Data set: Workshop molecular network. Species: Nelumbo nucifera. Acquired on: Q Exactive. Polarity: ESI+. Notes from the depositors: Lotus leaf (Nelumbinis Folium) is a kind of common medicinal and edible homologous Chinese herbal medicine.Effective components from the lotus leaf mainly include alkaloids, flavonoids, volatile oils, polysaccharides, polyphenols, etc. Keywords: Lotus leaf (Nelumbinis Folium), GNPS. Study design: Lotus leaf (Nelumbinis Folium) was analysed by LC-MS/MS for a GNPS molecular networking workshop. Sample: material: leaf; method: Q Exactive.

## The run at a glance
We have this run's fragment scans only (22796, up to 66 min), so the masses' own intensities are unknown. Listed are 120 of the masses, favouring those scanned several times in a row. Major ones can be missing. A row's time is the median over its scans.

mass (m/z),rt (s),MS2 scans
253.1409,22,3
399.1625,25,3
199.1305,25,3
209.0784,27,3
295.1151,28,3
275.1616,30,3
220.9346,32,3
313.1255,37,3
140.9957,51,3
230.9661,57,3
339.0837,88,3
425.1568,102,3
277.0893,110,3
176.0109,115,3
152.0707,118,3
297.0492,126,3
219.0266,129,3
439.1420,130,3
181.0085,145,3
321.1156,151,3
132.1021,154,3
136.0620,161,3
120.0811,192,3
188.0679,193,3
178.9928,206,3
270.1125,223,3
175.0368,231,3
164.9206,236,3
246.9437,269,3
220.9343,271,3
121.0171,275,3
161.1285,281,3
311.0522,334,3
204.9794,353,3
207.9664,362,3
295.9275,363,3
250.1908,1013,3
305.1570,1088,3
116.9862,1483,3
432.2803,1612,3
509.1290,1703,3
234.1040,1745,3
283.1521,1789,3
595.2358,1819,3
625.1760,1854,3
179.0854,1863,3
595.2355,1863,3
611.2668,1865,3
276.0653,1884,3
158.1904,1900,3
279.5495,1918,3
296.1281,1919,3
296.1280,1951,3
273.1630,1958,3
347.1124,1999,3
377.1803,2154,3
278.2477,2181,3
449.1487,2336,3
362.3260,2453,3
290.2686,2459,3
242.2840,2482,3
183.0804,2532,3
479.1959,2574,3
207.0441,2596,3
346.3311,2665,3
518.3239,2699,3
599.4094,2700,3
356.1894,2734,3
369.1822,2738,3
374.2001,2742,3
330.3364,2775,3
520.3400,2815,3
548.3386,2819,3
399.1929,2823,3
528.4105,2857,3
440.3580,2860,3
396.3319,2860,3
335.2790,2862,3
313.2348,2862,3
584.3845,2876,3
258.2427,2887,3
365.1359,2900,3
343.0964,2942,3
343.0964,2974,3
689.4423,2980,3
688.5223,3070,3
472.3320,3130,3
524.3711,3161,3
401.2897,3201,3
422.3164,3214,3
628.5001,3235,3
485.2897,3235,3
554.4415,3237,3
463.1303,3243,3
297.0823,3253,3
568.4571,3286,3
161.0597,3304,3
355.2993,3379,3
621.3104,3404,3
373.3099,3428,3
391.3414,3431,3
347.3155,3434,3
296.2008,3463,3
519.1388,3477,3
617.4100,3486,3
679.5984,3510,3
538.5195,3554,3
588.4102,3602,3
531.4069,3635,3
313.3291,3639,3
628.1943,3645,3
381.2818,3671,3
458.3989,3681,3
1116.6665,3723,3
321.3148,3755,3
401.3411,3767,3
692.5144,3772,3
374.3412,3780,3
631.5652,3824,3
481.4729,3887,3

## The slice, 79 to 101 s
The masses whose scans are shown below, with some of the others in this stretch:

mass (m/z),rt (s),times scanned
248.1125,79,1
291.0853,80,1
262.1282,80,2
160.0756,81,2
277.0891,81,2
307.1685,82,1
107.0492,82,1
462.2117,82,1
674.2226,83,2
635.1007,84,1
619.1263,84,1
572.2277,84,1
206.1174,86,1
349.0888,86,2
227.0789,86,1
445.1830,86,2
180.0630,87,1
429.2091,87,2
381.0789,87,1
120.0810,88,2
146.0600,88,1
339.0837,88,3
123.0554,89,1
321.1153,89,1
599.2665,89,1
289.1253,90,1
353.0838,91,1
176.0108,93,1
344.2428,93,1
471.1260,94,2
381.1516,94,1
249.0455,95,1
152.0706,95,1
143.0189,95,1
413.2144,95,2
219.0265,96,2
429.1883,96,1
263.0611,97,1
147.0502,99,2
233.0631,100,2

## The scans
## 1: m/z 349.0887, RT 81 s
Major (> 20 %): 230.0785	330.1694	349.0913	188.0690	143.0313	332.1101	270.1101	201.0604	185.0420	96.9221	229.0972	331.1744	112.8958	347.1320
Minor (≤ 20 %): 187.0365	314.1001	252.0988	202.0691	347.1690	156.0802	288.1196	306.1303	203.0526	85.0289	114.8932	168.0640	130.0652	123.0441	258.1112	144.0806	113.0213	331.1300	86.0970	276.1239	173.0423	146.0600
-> Ion C15H18NaO8+, likely [M+Na]+ of C15H18O8; structure open. Confidence 0.92.
Annotated peaks:
- 349.0913: C15H18NaO8+ (precursor)
- 270.1101: C13H18O6+•
- 252.0988: C13H16O5+•
- 230.0785: C10H14O6+•
- 203.0526: C6H12NaO6+
- 201.0604: C5H13O8+
- 187.0365: C9H8NaO3+
- 185.0420: C6H10NaO5+
- 173.0423: C5H10NaO5+
- 143.0313: C4H8NaO4+
- 123.0441: C7H7O2+
- 113.0213: C3H6NaO3+
- 85.0289: C4H5O2+

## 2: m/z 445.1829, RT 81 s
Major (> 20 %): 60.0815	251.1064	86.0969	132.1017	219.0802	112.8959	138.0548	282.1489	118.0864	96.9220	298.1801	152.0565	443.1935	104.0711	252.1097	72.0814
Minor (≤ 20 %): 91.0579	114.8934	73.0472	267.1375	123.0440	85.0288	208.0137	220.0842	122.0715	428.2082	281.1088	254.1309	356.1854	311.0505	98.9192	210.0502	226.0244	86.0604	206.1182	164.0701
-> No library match. No confident formula. By mass alone: 138.0548 C7H8NO2+, 132.1017 C6H14NO2+, 123.0440 C7H7O2+, 122.0715 C6H8N3+, 118.0864 C5H12NO2+, 104.0711 C4H10NO2+, 86.0969 C5H12N+, 86.0604 C4H8NO+, 85.0288 C4H5O2+, 72.0814 C4H10N+.

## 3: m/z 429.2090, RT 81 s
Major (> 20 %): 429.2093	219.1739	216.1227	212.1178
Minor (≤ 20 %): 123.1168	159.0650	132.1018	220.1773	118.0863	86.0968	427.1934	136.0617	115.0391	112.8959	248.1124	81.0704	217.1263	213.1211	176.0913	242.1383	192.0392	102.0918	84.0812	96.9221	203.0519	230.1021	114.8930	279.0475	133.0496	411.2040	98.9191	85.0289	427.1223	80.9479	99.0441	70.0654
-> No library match. Candidate ion formulas, none certain: C17H29N6O7+ 0.22. By mass alone: 136.0617 C5H6N5+, 132.1018 C6H14NO2+, 123.1168 C9H15+, 118.0863 C5H12NO2+, 86.0968 C5H12N+.

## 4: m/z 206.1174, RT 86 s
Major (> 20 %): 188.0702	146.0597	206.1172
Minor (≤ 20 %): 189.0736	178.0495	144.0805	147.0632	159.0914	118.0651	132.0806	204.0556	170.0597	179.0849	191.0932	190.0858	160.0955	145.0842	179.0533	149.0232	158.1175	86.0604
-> Ion formula probably C12H16NO2+.

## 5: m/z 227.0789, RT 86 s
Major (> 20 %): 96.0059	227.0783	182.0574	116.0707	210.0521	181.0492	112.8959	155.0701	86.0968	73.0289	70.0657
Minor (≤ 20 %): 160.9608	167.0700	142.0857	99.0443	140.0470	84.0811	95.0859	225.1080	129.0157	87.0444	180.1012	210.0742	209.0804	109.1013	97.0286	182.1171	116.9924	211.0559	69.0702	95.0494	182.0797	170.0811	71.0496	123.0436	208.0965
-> Ion C11H12N2NaO2+, likely [M+Na]+ of C11H12N2O2; structure open. Confidence 0.87.
Ranked candidates for C11H12N2O2 [M+Na]+:
- Tryptophan, NC(Cc1c[nH]c2ccccc12)C(=O)O (0.34)
- Isotryptophan, NC(Cc1cc2ccccc2[nH]1)C(=O)O (0.06)
- none of these (0.60)
Annotated peaks:
- 227.0783: C11H12N2NaO2+ (precursor)
- 210.0521: C11H9NNaO2+ (NH3 lost)
- 182.0574: C10H9NNaO+ (CH3NO lost)
- 181.0492: C10H8NNaO+•
- 167.0700: C10H10NNa+•
- 155.0701: C9H10NNa+•
- 140.0470: C8H7NNa+ (C3H5NO2 lost)
- 123.0436: C7H7O2+
- 116.0707: C5H10NO2+
- 99.0443: C5H7O2+
- 97.0286: C5H5O2+
- 96.0059: C2H3NNaO2+
- 95.0859: C7H11+
- 95.0494: C6H7O+
- 87.0444: C4H7O2+
- 84.0811: C5H10N+
- 73.0289: C3H5O2+
- 71.0496: C4H7O+
- 70.0657: C4H8N+
- 69.0702: C5H9+

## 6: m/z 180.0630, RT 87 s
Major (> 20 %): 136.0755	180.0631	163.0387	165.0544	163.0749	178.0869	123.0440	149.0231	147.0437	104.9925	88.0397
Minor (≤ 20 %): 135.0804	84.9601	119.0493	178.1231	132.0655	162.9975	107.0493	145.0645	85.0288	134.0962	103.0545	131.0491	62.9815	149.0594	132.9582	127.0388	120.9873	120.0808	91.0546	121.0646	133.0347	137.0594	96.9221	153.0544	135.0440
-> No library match. No confident formula. By mass alone: 132.0655 C5H10NO3+, 127.0388 C6H7O3+, 88.0397 C3H6NO2+, 85.0288 C4H5O2+.

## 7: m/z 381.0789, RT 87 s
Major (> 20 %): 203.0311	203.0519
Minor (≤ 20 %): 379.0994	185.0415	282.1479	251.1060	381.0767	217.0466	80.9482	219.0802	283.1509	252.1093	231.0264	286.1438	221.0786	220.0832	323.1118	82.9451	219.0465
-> Ion formula probably C15H18NaO10+. Confidence 0.72.
Annotated peaks:
- 381.0767: C15H18NaO10+ (precursor)
- 203.0519: C6H12NaO6+
- 203.0311: C9H8NaO4+
- 185.0415: C6H10NaO5+

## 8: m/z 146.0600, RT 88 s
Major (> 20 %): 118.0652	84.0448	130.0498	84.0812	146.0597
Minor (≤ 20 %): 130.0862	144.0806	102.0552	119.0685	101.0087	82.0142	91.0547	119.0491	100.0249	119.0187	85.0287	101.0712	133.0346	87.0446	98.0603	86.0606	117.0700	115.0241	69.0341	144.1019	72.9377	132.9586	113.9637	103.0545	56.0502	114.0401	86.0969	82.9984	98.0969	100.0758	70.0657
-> Ion formula probably C9H8NO+. May be an in-source fragment.

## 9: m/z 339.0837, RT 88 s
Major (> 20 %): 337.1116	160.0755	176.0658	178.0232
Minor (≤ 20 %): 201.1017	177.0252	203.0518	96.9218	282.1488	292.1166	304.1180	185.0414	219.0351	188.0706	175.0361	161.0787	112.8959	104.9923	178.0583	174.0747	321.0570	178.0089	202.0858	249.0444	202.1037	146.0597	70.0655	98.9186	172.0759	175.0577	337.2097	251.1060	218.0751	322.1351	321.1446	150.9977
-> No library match. No confident formula. By mass alone: 160.0755 C10H10NO+, 146.0597 C9H8NO+, 70.0655 C4H8N+.

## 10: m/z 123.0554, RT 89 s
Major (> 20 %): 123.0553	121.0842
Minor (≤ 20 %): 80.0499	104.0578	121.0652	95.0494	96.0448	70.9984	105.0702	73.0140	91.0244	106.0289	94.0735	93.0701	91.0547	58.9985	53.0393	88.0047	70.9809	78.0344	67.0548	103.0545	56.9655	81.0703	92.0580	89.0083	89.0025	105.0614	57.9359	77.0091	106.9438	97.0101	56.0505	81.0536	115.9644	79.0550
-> Composition C6H7N2O+; not identified further. A better scan would help confirm this.

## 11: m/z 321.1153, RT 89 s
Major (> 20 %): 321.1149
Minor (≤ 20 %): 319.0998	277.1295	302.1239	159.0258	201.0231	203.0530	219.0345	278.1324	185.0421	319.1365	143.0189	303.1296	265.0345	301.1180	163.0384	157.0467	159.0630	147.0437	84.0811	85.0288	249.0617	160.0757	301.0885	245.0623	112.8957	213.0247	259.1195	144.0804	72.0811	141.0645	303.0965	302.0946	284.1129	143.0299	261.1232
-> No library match. No confident formula. Precursor loses C6H10O5 to 159.0630. By mass alone: 85.0288 C4H5O2+, 84.0811 C5H10N+, 72.0811 C4H10N+.

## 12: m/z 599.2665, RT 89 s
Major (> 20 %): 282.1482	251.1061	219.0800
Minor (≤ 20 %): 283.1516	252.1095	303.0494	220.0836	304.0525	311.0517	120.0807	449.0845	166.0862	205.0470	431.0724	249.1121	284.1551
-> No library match. No confident formula.

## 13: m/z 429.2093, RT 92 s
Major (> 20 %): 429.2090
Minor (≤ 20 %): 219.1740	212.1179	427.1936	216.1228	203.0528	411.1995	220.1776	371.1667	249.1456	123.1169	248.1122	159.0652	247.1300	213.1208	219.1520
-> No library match. No confident formula.

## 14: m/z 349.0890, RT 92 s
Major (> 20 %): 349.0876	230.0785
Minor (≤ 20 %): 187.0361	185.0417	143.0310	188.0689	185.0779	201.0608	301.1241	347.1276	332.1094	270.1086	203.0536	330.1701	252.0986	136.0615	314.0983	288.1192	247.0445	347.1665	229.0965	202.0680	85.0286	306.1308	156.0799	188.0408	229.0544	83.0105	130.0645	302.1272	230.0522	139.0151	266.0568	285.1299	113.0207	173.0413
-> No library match. No confident formula. Precursor loses C6H10O5 to 187.0361. By mass alone: 136.0615 C5H6N5+, 85.0286 C4H5O2+.

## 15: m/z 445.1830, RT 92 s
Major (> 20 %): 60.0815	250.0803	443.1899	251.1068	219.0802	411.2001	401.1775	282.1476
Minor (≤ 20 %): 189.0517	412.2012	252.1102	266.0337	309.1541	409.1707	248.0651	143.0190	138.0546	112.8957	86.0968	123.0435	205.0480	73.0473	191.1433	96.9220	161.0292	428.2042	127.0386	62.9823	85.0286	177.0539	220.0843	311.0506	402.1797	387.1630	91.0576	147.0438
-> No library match. No confident formula. By mass alone: 138.0546 C7H8NO2+, 86.0968 C5H12N+, 85.0286 C4H5O2+.

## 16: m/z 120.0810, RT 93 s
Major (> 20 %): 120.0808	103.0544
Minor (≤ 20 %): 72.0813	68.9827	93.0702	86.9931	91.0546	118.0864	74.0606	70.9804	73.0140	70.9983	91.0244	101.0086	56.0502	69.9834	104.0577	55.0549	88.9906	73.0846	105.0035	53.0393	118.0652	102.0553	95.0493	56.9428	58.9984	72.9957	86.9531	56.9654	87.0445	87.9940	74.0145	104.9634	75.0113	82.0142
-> Ion formula probably C8H10N+.

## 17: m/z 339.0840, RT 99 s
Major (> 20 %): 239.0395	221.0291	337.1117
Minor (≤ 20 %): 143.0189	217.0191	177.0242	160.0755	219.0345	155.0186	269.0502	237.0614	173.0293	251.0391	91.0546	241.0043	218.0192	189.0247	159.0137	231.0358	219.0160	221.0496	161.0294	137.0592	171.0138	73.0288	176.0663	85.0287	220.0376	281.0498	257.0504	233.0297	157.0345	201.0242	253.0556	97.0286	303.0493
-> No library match. No confident formula. By mass alone: 160.0755 C10H10NO+, 91.0546 C7H7+.

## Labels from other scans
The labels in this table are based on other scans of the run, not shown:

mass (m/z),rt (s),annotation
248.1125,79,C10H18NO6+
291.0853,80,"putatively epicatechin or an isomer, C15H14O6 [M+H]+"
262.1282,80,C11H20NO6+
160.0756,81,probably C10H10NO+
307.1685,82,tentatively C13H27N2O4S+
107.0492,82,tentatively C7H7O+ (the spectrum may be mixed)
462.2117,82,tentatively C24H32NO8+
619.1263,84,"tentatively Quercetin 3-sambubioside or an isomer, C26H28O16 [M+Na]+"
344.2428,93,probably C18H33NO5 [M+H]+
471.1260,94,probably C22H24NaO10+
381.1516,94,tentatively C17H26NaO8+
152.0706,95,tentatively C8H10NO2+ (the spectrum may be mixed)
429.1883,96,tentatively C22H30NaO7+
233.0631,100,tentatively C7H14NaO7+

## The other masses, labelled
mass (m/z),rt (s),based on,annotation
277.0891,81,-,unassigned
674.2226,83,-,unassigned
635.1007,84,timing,probably [M+K]+ of the molecule that gives 619.1263 (tentatively Quercetin 3-sambubioside or an isomer)
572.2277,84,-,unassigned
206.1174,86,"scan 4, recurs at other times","tentatively C12H16NO2+ (perhaps background, or a peak's tail)"
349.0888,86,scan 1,probably C15H18O8 [M+Na]+
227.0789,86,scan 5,probably C11H12N2O2 [M+Na]+
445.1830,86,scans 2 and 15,unassigned
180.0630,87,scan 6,unassigned
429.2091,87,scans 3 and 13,unassigned
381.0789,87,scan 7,tentatively C15H18NaO10+
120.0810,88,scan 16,tentatively C8H10N+
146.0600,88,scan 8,tentatively C9H8NO+
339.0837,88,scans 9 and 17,unassigned
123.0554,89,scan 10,probably C6H7N2O+
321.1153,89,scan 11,unassigned
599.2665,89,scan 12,unassigned
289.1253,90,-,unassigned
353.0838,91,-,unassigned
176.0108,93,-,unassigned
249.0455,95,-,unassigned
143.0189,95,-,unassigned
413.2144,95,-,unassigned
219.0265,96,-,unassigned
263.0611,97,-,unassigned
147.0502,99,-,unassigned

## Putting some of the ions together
- At 84 s, 2 masses probably come from one molecule, tentatively Quercetin 3-sambubioside or an isomer (C26H28O16): 619.1263 [M+Na]+ and 635.1007 [M+K]+.